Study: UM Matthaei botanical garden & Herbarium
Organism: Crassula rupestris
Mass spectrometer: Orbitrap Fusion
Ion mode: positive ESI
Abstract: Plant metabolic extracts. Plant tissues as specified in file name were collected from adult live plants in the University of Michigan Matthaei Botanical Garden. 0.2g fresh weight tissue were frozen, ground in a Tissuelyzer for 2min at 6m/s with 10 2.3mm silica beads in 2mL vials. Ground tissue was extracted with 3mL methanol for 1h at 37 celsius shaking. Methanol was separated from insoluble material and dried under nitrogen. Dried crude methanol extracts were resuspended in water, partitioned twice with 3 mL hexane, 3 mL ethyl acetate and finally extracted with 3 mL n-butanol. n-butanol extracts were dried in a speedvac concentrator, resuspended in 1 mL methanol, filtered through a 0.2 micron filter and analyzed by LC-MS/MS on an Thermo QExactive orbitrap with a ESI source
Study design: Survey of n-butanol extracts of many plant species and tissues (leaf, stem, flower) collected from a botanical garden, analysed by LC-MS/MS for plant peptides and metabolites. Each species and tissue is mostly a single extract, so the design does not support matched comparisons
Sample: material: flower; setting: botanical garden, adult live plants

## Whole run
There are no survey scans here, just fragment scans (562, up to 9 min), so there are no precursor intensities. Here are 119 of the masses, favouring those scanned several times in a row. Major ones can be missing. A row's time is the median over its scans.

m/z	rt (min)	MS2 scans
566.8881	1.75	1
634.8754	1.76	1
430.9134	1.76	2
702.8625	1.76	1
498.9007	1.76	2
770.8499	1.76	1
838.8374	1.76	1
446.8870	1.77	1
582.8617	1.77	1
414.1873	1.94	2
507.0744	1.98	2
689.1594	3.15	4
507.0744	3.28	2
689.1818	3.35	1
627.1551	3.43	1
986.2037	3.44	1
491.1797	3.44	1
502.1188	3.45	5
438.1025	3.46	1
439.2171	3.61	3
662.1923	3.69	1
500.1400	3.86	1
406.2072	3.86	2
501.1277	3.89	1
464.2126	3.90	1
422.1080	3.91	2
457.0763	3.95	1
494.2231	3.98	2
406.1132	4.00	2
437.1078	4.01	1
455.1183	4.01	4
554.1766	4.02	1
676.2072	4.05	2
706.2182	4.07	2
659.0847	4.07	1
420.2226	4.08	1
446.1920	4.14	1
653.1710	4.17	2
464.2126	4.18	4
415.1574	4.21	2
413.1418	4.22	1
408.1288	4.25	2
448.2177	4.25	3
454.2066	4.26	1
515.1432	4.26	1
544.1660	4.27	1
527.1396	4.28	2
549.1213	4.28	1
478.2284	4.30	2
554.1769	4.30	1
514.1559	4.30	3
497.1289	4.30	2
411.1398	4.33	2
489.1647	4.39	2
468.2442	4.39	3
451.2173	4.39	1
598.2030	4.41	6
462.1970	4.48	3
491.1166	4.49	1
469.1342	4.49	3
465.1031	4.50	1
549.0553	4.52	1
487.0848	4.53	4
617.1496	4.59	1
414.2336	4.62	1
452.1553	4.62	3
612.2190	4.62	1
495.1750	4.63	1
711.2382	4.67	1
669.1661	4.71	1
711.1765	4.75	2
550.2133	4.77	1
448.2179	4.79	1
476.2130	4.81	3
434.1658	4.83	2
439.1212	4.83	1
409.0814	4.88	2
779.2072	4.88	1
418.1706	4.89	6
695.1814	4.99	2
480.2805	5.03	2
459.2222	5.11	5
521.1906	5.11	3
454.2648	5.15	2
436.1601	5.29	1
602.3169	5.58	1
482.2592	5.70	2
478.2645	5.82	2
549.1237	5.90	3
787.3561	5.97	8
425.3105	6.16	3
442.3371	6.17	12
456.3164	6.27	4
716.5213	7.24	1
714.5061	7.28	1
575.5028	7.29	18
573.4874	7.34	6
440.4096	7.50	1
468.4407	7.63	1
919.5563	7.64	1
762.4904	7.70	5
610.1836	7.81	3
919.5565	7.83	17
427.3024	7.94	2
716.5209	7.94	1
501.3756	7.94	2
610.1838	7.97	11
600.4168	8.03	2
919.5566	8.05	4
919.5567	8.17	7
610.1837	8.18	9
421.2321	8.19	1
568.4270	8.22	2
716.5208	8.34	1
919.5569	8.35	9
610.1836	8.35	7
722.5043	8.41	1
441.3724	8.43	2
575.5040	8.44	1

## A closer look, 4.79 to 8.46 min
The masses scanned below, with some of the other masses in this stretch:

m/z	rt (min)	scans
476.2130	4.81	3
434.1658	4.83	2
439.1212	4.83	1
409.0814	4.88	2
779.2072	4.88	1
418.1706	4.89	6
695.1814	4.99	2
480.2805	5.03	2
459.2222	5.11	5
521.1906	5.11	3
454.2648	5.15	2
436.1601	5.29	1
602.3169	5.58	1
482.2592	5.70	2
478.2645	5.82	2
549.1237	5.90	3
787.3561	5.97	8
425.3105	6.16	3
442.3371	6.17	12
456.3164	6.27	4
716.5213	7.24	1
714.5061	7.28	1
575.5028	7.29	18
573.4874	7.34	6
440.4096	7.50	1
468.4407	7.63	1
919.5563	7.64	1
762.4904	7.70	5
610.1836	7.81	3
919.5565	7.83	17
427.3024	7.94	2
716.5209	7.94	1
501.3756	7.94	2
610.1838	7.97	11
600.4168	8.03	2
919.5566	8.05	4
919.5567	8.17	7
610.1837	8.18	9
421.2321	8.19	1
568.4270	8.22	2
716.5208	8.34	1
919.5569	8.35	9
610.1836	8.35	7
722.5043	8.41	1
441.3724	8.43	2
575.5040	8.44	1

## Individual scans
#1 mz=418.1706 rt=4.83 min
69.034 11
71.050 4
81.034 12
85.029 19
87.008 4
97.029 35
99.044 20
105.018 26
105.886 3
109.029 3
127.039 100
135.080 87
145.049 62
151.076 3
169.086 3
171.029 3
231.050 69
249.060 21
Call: Likely formula C18H24O10 ([M+NH4]+, ion C18H28NO10+). (p = 0.99).
Assigned peaks:
69.034 C4H5O+
81.034 C5H5O+
85.029 C4H5O2+
87.008 C3H3O3+
97.029 C5H5O2+
99.044 C5H7O2+
105.018 C3H5O4+
127.039 C6H7O3+
135.080 C9H11O+
145.049 C6H9O4+
231.050 C9H11O7+
249.060 C9H13O8+

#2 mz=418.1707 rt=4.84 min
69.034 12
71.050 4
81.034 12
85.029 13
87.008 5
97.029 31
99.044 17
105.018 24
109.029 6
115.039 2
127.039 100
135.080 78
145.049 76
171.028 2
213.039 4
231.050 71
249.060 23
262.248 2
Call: Likely formula C18H24O10 ([M+NH4]+, ion C18H28NO10+). (p = 0.99).
Assigned peaks:
69.034 C4H5O+
81.034 C5H5O+
85.029 C4H5O2+
87.008 C3H3O3+
97.029 C5H5O2+
99.044 C5H7O2+
105.018 C3H5O4+
109.029 C6H5O2+
127.039 C6H7O3+
135.080 C9H11O+
145.049 C6H9O4+
231.050 C9H11O7+
249.060 C9H13O8+

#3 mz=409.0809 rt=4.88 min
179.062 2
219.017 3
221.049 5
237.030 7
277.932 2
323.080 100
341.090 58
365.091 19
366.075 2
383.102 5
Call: Precursor loses CO2 to 365.091, C3H2O3 to 323.080. Tentative formulas, best first: C16H17N4O7S+, score 0.50. The first would be C16H16N4O7S as [M+H]+. Assuming C16H17N4O7S+: assigned ions: 365.091 C15H17N4O5S+, 323.080 C13H15N4O4S+.

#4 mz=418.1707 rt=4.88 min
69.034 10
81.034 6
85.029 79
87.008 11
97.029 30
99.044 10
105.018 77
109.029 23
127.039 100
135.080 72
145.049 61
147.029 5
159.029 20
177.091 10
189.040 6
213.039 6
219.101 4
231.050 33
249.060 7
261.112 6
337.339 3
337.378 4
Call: Level 3: related to the [M+NH4]+ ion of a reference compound, Cc1cc(OC2OC(COC(=O)CC(=O)O)C(O)C(O)C2O)c(C(C)C)cc1O, with -CH2 (-14.0157 Da). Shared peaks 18, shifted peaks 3. Formula C18H24O10, [M+NH4]+. Probably one CH2 fewer (demethylated form or lower homolog); the site is not known. The formula is firmer than the structure.
Assigned peaks:
69.034 C4H5O+
81.034 C5H5O+
85.029 C4H5O2+
87.008 C3H3O3+
97.029 C5H5O2+
99.044 C5H7O2+
105.018 C3H5O4+
109.029 C6H5O2+
127.039 C6H7O3+
135.080 C9H11O+
145.049 C6H9O4+
147.029 C5H7O5+
159.029 C6H7O5+
177.091 C11H13O2+
189.040 C7H9O6+
213.039 C9H9O6+
231.050 C9H11O7+

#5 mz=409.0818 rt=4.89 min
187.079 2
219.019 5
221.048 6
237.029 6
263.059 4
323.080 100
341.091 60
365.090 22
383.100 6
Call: Tentative formulas, best first: C16H17N4O7S+, score 0.35.

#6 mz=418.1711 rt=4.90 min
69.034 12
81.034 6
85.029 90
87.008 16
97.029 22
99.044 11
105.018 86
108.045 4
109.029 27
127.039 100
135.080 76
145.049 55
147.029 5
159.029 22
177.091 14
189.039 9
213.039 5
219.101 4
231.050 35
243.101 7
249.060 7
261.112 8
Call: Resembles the [M+NH4]+ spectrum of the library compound (Cc1cc(OC2OC(COC(=O)CC(=O)O)C(O)C(O)C2O)c(C(C)C)cc1O, m/z 432.1864); the precursor differs by -CH2. (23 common, 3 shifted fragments) Ion C18H28NO10+, neutral C18H24O10. Probably one CH2 fewer (demethylated form or lower homolog); the site is not known. Treat the relationship as a lead only.
Assigned peaks:
69.034 C4H5O+
81.034 C5H5O+
85.029 C4H5O2+
87.008 C3H3O3+
97.029 C5H5O2+
99.044 C5H7O2+
105.018 C3H5O4+
108.045 C6H6NO+
109.029 C6H5O2+
127.039 C6H7O3+
135.080 C9H11O+
145.049 C6H9O4+
147.029 C5H7O5+
159.029 C6H7O5+
177.091 C11H13O2+
189.039 C7H9O6+
213.039 C9H9O6+
231.050 C9H11O7+

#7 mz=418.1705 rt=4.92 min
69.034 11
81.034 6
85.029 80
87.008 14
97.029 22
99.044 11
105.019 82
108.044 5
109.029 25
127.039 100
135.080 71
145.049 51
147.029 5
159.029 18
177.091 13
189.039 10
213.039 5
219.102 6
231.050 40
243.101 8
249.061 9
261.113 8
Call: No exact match. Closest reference: a known compound, Cc1cc(OC2OC(COC(=O)CC(=O)O)C(O)C(O)C2O)c(C(C)C)cc1O ([M+NH4]+ 432.1864), shifted by -14.0157 (-CH2). 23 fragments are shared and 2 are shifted. So [M+NH4]+ of C18H24O10. Likely change: one CH2 fewer (demethylated form or lower homolog). The scaffold is a hypothesis.
Assigned peaks:
69.034 C4H5O+
81.034 C5H5O+
85.029 C4H5O2+
87.008 C3H3O3+
97.029 C5H5O2+
99.044 C5H7O2+
105.019 C3H5O4+
108.044 C6H6NO+
109.029 C6H5O2+
127.039 C6H7O3+
135.080 C9H11O+
145.049 C6H9O4+
147.029 C5H7O5+
159.029 C6H7O5+
177.091 C11H13O2+
189.039 C7H9O6+
213.039 C9H9O6+
231.050 C9H11O7+

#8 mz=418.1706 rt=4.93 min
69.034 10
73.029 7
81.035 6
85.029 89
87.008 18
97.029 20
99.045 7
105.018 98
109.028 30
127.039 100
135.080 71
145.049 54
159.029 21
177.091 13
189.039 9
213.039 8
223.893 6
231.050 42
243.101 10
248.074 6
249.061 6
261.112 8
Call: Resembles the [M+NH4]+ spectrum of a known compound (Cc1cc(OC2OC(COC(=O)CC(=O)O)C(O)C(O)C2O)c(C(C)C)cc1O, m/z 432.1864); the precursor differs by -CH2. 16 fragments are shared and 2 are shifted. Likely C18H24O10, observed as [M+NH4]+. Likely change: one CH2 fewer (demethylated form or lower homolog). The link is tentative.
Assigned peaks:
69.034 C4H5O+
73.029 C3H5O2+
85.029 C4H5O2+
87.008 C3H3O3+
97.029 C5H5O2+
99.045 C5H7O2+
105.018 C3H5O4+
109.028 C6H5O2+
127.039 C6H7O3+
135.080 C9H11O+
145.049 C6H9O4+
159.029 C6H7O5+
177.091 C11H13O2+
189.039 C7H9O6+
213.039 C9H9O6+
231.050 C9H11O7+

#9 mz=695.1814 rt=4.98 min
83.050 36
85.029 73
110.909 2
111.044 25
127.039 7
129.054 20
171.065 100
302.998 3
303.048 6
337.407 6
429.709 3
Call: The ion is C31H35O18+. (p = 0.99). Likely class: Flavonoids.
Assigned peaks:
83.050 C5H7O+
85.029 C4H5O2+
111.044 C6H7O2+
127.039 C6H7O3+
129.054 C6H9O3+
171.065 C8H11O4+

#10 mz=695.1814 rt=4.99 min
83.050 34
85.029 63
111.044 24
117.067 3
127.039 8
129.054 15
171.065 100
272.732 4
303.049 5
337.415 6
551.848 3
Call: Likely formula C31H34O18 ([M+H]+, ion C31H35O18+). (p = 0.97). Likely class: Flavonoids.
Assigned peaks:
83.050 C5H7O+
85.029 C4H5O2+
111.044 C6H7O2+
127.039 C6H7O3+
129.054 C6H9O3+
171.065 C8H11O4+
303.049 C15H11O7+

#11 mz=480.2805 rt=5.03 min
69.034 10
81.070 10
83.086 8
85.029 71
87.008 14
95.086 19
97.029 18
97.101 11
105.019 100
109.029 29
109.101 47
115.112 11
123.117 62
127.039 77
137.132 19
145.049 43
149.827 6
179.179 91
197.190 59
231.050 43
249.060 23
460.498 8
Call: Likely formula C22H38O10 ([M+NH4]+, ion C22H42NO10+). (p = 0.98).
Assigned peaks:
69.034 C4H5O+
81.070 C6H9+
83.086 C6H11+
85.029 C4H5O2+
87.008 C3H3O3+
95.086 C7H11+
97.029 C5H5O2+
97.101 C7H13+
105.019 C3H5O4+
109.029 C6H5O2+
109.101 C8H13+
115.112 C7H15O+
123.117 C9H15+
127.039 C6H7O3+
137.132 C10H17+
145.049 C6H9O4+
179.179 C13H23+
197.190 C13H25O+
231.050 C9H11O7+
249.060 C9H13O8+

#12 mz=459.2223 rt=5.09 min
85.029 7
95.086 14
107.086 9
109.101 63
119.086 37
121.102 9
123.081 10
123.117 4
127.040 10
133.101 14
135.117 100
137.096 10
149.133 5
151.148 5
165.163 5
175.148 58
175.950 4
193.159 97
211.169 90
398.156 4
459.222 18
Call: Tentatively CC1=CC(=O)CC(C)(C)C1CCC(C)OC1OC(COC(=O)CC(=O)O)C(O)C(O)C1O or a related isomer (C22H34O10, [M+H]+). (p = 0.70). Likely class: Fatty Acyls.
Assigned peaks:
85.029 C4H5O2+
95.086 C7H11+
107.086 C8H11+
109.101 C8H13+
119.086 C9H11+
121.102 C9H13+
123.081 C8H11O+
123.117 C9H15+
127.040 C6H7O3+
133.101 C10H13+
135.117 C10H15+
137.096 C9H13O+
149.133 C11H17+
151.148 C11H19+
165.163 C12H21+
175.148 C13H19+
193.159 C13H21O+
211.169 C13H23O2+
459.222 precursor

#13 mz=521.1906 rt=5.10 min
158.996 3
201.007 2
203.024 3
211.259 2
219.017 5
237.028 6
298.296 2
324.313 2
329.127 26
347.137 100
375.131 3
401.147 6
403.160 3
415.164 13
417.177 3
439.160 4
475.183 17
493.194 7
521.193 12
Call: Tentative formulas, best first: C21H34N2O11P+, score 0.09.

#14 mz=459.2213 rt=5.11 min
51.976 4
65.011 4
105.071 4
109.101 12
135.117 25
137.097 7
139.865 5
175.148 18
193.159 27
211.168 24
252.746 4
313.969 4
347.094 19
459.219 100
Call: Precursor loses C12H20O10 to 135.117. Small ions: 137.097 C9H13O+, 135.117 C10H15+, 109.101 C8H13+, 105.071 C8H9+. Tentative formulas, best first: C27H31N4OS+, score 0.34.

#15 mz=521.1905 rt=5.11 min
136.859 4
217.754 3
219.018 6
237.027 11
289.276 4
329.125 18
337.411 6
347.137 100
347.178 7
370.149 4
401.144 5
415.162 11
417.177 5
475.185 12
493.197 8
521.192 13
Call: Best ion formula, uncertain: C26H31O11+. What was isolated is the M+2 isotope of that ion.

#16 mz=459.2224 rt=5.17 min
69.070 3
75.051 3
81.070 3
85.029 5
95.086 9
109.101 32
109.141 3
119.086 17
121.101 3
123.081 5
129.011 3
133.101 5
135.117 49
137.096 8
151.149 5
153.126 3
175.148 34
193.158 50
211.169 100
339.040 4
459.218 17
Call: Tentatively CC1=CC(=O)CC(C)(C)C1CCC(C)OC1OC(COC(=O)CC(=O)O)C(O)C(O)C1O or a related isomer (C22H34O10, [M+H]+). (p = 0.69). Likely class: Fatty Acyls.
Assigned peaks:
85.029 C4H5O2+
95.086 C7H11+
109.101 C8H13+
119.086 C9H11+
123.081 C8H11O+
133.101 C10H13+
135.117 C10H15+
137.096 C9H13O+
151.149 C11H19+
175.148 C13H19+
193.158 C13H21O+
211.169 C13H23O2+
459.218 precursor

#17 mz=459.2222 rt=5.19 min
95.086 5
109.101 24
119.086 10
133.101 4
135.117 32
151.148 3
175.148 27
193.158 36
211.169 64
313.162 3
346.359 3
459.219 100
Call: Precursor loses C12H20O10 to 135.117. Tentative formulas, best first: C22H35O10+, score 0.89. The first would be C22H34O10 as [M+H]+. Assuming C22H35O10+: fragments: 211.169 C13H23O2+, 193.158 C13H21O+, 175.148 C13H19+, 151.148 C11H19+, 135.117 C10H15+, 133.101 C10H13+, 119.086 C9H11+, 109.101 C8H13+, 95.086 C7H11+.

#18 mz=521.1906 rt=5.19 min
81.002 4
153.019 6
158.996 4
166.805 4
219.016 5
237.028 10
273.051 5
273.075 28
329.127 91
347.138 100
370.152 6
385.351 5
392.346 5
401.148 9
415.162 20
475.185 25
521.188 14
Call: Precursor loses CH2O2 to 475.185. Tentative formulas, best first: C28H29N2O8+, score 0.32.

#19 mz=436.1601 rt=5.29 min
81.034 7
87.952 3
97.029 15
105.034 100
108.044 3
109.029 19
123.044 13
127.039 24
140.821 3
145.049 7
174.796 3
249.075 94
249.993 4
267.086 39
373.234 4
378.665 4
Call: Likely formula C21H22O9 ([M+NH4]+, ion C21H26NO9+). (p = 0.97). Likely class: Organooxygen compounds.
Possible structures for C21H22O9 [M+NH4]+ (probability):
O=C(OCC1OC(OC(C(=O)O)c2ccccc2)C(O)C(O)C1O)c1ccccc1 0.44
something else 0.56
Assigned peaks:
81.034 C5H5O+
97.029 C5H5O2+
105.034 C7H5O+
109.029 C6H5O2+
123.044 C7H7O2+
127.039 C6H7O3+
145.049 C6H9O4+
249.075 C13H13O5+
267.086 C13H15O6+

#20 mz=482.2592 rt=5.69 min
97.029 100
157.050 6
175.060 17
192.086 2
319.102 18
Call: Likely formula C21H36O11 ([M+NH4]+, ion C21H40NO11+). A better scan would help confirm this. (p = 0.80).
Assigned peaks:
97.029 C5H5O2+
157.050 C7H9O4+
175.060 C7H11O5+

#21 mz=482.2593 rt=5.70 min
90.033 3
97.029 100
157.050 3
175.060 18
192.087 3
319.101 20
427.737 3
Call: Likely formula C21H36O11 ([M+NH4]+, ion C21H40NO11+). A better scan would help confirm this. (p = 0.82).
Assigned peaks:
97.029 C5H5O2+
175.060 C7H11O5+

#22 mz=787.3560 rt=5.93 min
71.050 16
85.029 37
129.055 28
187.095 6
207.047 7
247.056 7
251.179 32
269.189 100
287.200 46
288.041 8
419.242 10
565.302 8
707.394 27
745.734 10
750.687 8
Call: Likely formula C38H58O15S ([M+H]+, ion C38H59O15S+). (p = 0.85). Likely class: Steroids and steroid derivatives.
Possible structures for C38H58O15S [M+H]+ (probability):
C=C1CCC2(OC1)OC1CC3C4CC=C5CC(O)CC(OC6OCC(OS(=O)(=O)O)C(O)C6OC6OC(C)C(O)C(O)C6O)C5(C)C4CCC3(C)C1C2C 0.43
C=C1COC2(CC1O)OC1CC3C4CC=C5CC(O)CC(OC6OCC(S(=O)(=O)O)C(O)C6OC6OC(C)C(O)C(O)C6O)C5(C)C4CCC3(C)C1C2C 0.03
something else 0.54
Assigned peaks:
71.050 C4H7O+
85.029 C4H5O2+
129.055 C6H9O3+
207.047 C11H11O2S+
251.179 C19H23+
269.189 C19H25O+
287.200 C19H27O2+

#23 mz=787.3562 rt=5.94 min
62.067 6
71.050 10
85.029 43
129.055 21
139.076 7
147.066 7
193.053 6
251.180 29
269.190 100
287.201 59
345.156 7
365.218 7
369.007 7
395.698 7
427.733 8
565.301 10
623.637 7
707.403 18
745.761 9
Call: Likely formula C38H58O15S ([M+H]+, ion C38H59O15S+). (p = 0.85). Likely class: Steroids and steroid derivatives.
Possible structures for C38H58O15S [M+H]+ (probability):
C=C1CCC2(OC1)OC1CC3C4CC=C5CC(O)CC(OC6OCC(OS(=O)(=O)O)C(O)C6OC6OC(C)C(O)C(O)C6O)C5(C)C4CCC3(C)C1C2C 0.43
C=C1COC2(CC1O)OC1CC3C4CC=C5CC(O)CC(OC6OCC(S(=O)(=O)O)C(O)C6OC6OC(C)C(O)C(O)C6O)C5(C)C4CCC3(C)C1C2C 0.03
something else 0.54
Assigned peaks:
71.050 C4H7O+
85.029 C4H5O2+
129.055 C6H9O3+
139.076 C8H11O2+
147.066 C6H11O4+
193.053 C7H13O4S+
251.180 C19H23+
269.190 C19H25O+
287.201 C19H27O2+
345.156 C16H25O8+
365.218 C17H33O8+
565.301 C30H45O10+
707.403 C38H59O12+ (SO3 lost)

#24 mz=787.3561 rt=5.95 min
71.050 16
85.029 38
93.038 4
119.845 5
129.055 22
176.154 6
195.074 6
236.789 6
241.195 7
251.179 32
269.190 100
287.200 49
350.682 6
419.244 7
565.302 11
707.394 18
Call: Likely formula C38H58O15S ([M+H]+, ion C38H59O15S+). (p = 0.86). Likely class: Steroids and steroid derivatives.
Possible structures for C38H58O15S [M+H]+ (probability):
C=C1CCC2(OC1)OC1CC3C4CC=C5CC(O)CC(OC6OCC(OS(=O)(=O)O)C(O)C6OC6OC(C)C(O)C(O)C6O)C5(C)C4CCC3(C)C1C2C 0.43
C=C1COC2(CC1O)OC1CC3C4CC=C5CC(O)CC(OC6OCC(S(=O)(=O)O)C(O)C6OC6OC(C)C(O)C(O)C6O)C5(C)C4CCC3(C)C1C2C 0.03
something else 0.54
Assigned peaks:
71.050 C4H7O+
85.029 C4H5O2+
93.038 C3H9OS+
129.055 C6H9O3+
241.195 C18H25+
251.179 C19H23+
269.190 C19H25O+
287.200 C19H27O2+
419.244 C24H35O6+

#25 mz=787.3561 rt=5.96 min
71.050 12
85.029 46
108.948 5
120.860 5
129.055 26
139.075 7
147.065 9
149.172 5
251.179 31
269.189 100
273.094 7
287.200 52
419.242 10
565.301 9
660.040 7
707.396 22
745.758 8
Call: Likely formula C38H58O15S ([M+H]+, ion C38H59O15S+). (p = 0.86). Likely class: Steroids and steroid derivatives.
Possible structures for C38H58O15S [M+H]+ (probability):
C=C1CCC2(OC1)OC1CC3C4CC=C5CC(O)CC(OC6OCC(OS(=O)(=O)O)C(O)C6OC6OC(C)C(O)C(O)C6O)C5(C)C4CCC3(C)C1C2C 0.43
C=C1COC2(CC1O)OC1CC3C4CC=C5CC(O)CC(OC6OCC(S(=O)(=O)O)C(O)C6OC6OC(C)C(O)C(O)C6O)C5(C)C4CCC3(C)C1C2C 0.03
something else 0.54
Assigned peaks:
71.050 C4H7O+
85.029 C4H5O2+
129.055 C6H9O3+
139.075 C8H11O2+
147.065 C6H11O4+
251.179 C19H23+
269.189 C19H25O+
273.094 C16H17O2S+
287.200 C19H27O2+
565.301 C30H45O10+

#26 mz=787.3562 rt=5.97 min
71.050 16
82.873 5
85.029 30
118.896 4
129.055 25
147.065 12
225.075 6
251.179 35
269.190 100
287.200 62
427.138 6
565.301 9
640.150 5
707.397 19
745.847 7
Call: Likely formula C38H58O15S ([M+H]+, ion C38H59O15S+). (p = 0.86). Likely class: Steroids and steroid derivatives.
Possible structures for C38H58O15S [M+H]+ (probability):
C=C1CCC2(OC1)OC1CC3C4CC=C5CC(O)CC(OC6OCC(OS(=O)(=O)O)C(O)C6OC6OC(C)C(O)C(O)C6O)C5(C)C4CCC3(C)C1C2C 0.43
C=C1COC2(CC1O)OC1CC3C4CC=C5CC(O)CC(OC6OCC(S(=O)(=O)O)C(O)C6OC6OC(C)C(O)C(O)C6O)C5(C)C4CCC3(C)C1C2C 0.03
something else 0.54
Assigned peaks:
71.050 C4H7O+
85.029 C4H5O2+
129.055 C6H9O3+
147.065 C6H11O4+
225.075 C11H13O5+
251.179 C19H23+
269.190 C19H25O+
287.200 C19H27O2+
565.301 C30H45O10+
707.397 C38H59O12+ (SO3 lost)

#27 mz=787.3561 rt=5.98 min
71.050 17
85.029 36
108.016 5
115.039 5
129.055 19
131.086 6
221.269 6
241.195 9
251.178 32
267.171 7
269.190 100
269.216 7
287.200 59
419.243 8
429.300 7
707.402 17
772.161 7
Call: Likely formula C38H58O15S ([M+H]+, ion C38H59O15S+). (p = 0.85). Likely class: Steroids and steroid derivatives.
Possible structures for C38H58O15S [M+H]+ (probability):
C=C1CCC2(OC1)OC1CC3C4CC=C5CC(O)CC(OC6OCC(OS(=O)(=O)O)C(O)C6OC6OC(C)C(O)C(O)C6O)C5(C)C4CCC3(C)C1C2C 0.43
C=C1COC2(CC1O)OC1CC3C4CC=C5CC(O)CC(OC6OCC(S(=O)(=O)O)C(O)C6OC6OC(C)C(O)C(O)C6O)C5(C)C4CCC3(C)C1C2C 0.03
something else 0.54
Assigned peaks:
71.050 C4H7O+
85.029 C4H5O2+
115.039 C5H7O3+
129.055 C6H9O3+
131.086 C10H11+
241.195 C18H25+
251.178 C19H23+
269.190 C19H25O+
287.200 C19H27O2+
419.243 C24H35O6+
429.300 C27H41O4+
707.402 C38H59O12+ (SO3 lost)

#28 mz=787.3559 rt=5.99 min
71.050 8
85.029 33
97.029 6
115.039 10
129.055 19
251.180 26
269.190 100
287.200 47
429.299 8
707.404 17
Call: Likely formula C38H58O15S ([M+H]+, ion C38H59O15S+). (p = 0.86). Likely class: Steroids and steroid derivatives.
Possible structures for C38H58O15S [M+H]+ (probability):
C=C1CCC2(OC1)OC1CC3C4CC=C5CC(O)CC(OC6OCC(OS(=O)(=O)O)C(O)C6OC6OC(C)C(O)C(O)C6O)C5(C)C4CCC3(C)C1C2C 0.43
C=C1COC2(CC1O)OC1CC3C4CC=C5CC(O)CC(OC6OCC(S(=O)(=O)O)C(O)C6OC6OC(C)C(O)C(O)C6O)C5(C)C4CCC3(C)C1C2C 0.03
something else 0.54
Assigned peaks:
71.050 C4H7O+
85.029 C4H5O2+
97.029 C5H5O2+
115.039 C5H7O3+
129.055 C6H9O3+
251.180 C19H23+
269.190 C19H25O+
287.200 C19H27O2+
429.299 C27H41O4+
707.404 C38H59O12+ (SO3 lost)

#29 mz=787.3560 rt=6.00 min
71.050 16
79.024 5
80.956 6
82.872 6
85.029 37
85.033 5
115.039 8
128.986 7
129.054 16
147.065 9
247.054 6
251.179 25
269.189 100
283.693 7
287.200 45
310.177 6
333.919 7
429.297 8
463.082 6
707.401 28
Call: Likely formula C38H58O15S ([M+H]+, ion C38H59O15S+). (p = 0.84). Likely class: Steroids and steroid derivatives.
Possible structures for C38H58O15S [M+H]+ (probability):
C=C1CCC2(OC1)OC1CC3C4CC=C5CC(O)CC(OC6OCC(OS(=O)(=O)O)C(O)C6OC6OC(C)C(O)C(O)C6O)C5(C)C4CCC3(C)C1C2C 0.43
C=C1COC2(CC1O)OC1CC3C4CC=C5CC(O)CC(OC6OCC(S(=O)(=O)O)C(O)C6OC6OC(C)C(O)C(O)C6O)C5(C)C4CCC3(C)C1C2C 0.03
something else 0.54
Assigned peaks:
71.050 C4H7O+
85.029 C4H5O2+
115.039 C5H7O3+
128.986 CH5O5S+
129.054 C6H9O3+
147.065 C6H11O4+
251.179 C19H23+
269.189 C19H25O+
287.200 C19H27O2+
707.401 C38H59O12+ (SO3 lost)

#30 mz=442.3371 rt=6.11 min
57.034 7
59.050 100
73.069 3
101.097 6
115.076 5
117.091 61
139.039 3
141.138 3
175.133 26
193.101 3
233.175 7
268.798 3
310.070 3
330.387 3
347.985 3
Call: Likely PPG (7), CC(O)COC(C)COC(C)COC(C)COC(C)COC(C)COC(C)CO (C21H44O8, [M+NH4]+). (p = 0.85). Likely class: Organooxygen compounds.
Possible structures for C21H44O8 [M+NH4]+ (probability):
PPG (7), CC(O)COC(C)COC(C)COC(C)COC(C)COC(C)COC(C)CO 0.85
CC(O)COCC(C)OCC(C)OCC(C)OCC(C)OCC(C)OCC(C)O 0.03
something else 0.12
Assigned peaks:
57.034 C3H5O+
59.050 C3H7O+
101.097 C6H13O+
115.076 C6H11O2+
117.091 C6H13O2+
175.133 C9H19O3+
233.175 C12H25O4+

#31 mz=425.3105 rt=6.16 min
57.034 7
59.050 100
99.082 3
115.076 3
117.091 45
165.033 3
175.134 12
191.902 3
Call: Comes out with scan 30, and together they fit one molecule, C21H44O8, as [M+NH4]+ there and [M+H]+ here. [M+H]+ of PPG (7) (C21H44O8); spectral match. CC(O)COC(C)COC(C)COC(C)COC(C)COC(C)COC(C)CO. (Organic oxygen compounds > Organooxygen compounds).
Assigned peaks:
57.034 C3H5O+
59.050 C3H7O+
115.076 C6H11O2+
117.091 C6H13O2+
175.134 C9H19O3+

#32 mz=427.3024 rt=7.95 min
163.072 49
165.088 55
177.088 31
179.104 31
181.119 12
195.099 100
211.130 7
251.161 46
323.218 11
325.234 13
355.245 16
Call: Tentative formulas, best first: C22H44NaO6+, score 0.15.

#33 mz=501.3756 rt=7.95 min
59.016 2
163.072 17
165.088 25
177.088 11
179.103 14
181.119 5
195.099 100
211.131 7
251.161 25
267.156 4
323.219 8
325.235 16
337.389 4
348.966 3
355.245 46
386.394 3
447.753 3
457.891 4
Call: Tentative formulas, best first: C26H54NaO7+, score 0.44.

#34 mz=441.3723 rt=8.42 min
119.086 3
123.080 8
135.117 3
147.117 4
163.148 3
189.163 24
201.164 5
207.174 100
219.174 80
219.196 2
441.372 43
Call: The ion is C30H49O2+. (p = 1.00).
Assigned peaks:
123.080 C8H11O+
189.163 C14H21+
201.164 C15H21+
207.174 C14H23O+
219.174 C15H23O+
441.372 precursor

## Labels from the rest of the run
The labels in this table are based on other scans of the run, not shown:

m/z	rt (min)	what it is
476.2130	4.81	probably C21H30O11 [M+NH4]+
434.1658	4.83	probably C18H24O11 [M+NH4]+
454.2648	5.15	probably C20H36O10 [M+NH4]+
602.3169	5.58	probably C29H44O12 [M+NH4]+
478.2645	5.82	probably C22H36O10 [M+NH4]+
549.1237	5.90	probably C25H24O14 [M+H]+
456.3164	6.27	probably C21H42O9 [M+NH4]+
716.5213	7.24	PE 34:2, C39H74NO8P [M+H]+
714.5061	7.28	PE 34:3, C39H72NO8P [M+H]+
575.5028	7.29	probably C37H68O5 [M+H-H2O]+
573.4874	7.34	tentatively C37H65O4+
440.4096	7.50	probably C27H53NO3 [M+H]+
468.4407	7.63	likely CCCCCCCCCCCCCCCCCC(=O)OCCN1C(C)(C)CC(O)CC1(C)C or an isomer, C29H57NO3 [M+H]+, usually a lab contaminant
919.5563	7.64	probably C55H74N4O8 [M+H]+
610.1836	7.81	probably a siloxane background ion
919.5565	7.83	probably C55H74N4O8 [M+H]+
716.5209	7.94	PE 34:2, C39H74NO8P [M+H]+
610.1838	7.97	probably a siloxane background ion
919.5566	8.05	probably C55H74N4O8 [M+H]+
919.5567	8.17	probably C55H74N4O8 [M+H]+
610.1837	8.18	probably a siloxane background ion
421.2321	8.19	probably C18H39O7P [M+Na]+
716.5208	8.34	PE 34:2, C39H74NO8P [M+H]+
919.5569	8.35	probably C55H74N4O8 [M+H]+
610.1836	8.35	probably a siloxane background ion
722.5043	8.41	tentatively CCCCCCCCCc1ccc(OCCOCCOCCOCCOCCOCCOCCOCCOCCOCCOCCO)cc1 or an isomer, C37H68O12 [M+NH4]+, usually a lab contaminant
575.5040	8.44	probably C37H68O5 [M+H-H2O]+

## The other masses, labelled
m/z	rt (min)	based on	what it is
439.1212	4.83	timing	probably [M+Na]+ of the molecule that gives 434.1658 (C18H24O11)
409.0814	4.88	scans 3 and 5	unassigned
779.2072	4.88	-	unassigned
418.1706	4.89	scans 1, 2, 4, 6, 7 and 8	probably C18H24O10 [M+NH4]+
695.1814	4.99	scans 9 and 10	probably C31H34O18 [M+H]+
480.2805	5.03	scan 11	probably C22H38O10 [M+NH4]+
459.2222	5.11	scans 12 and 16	tentatively CC1=CC(=O)CC(C)(C)C1CCC(C)OC1OC(COC(=O)CC(=O)O)C(O)C(O)C1O or an isomer, C22H34O10 [M+H]+
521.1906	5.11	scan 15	perhaps an isotope peak of C26H31O11+
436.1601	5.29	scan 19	probably C21H22O9 [M+NH4]+
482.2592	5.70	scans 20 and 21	probably C21H36O11 [M+NH4]+
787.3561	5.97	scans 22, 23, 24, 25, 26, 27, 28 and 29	probably C38H58O15S [M+H]+
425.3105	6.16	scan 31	putatively PPG (7), C21H44O8 [M+H]+, usually a lab contaminant
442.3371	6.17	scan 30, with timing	probably [M+NH4]+ of the molecule that gives 425.3105 (putatively PPG (7)), usually a lab contaminant
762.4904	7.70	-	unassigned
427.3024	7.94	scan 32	unassigned
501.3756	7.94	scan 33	unassigned
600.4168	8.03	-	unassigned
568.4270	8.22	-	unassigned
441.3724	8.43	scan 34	C30H49O2+

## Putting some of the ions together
- At 4.83 min, 2 masses probably come from one molecule, C18H24O11: 434.1658 [M+NH4]+ and 439.1212 [M+Na]+.
- At 6.16 min, 2 masses probably come from one molecule, putatively PPG (7) (C21H44O8), usually a lab contaminant: 425.3105 [M+H]+ and 442.3371 [M+NH4]+.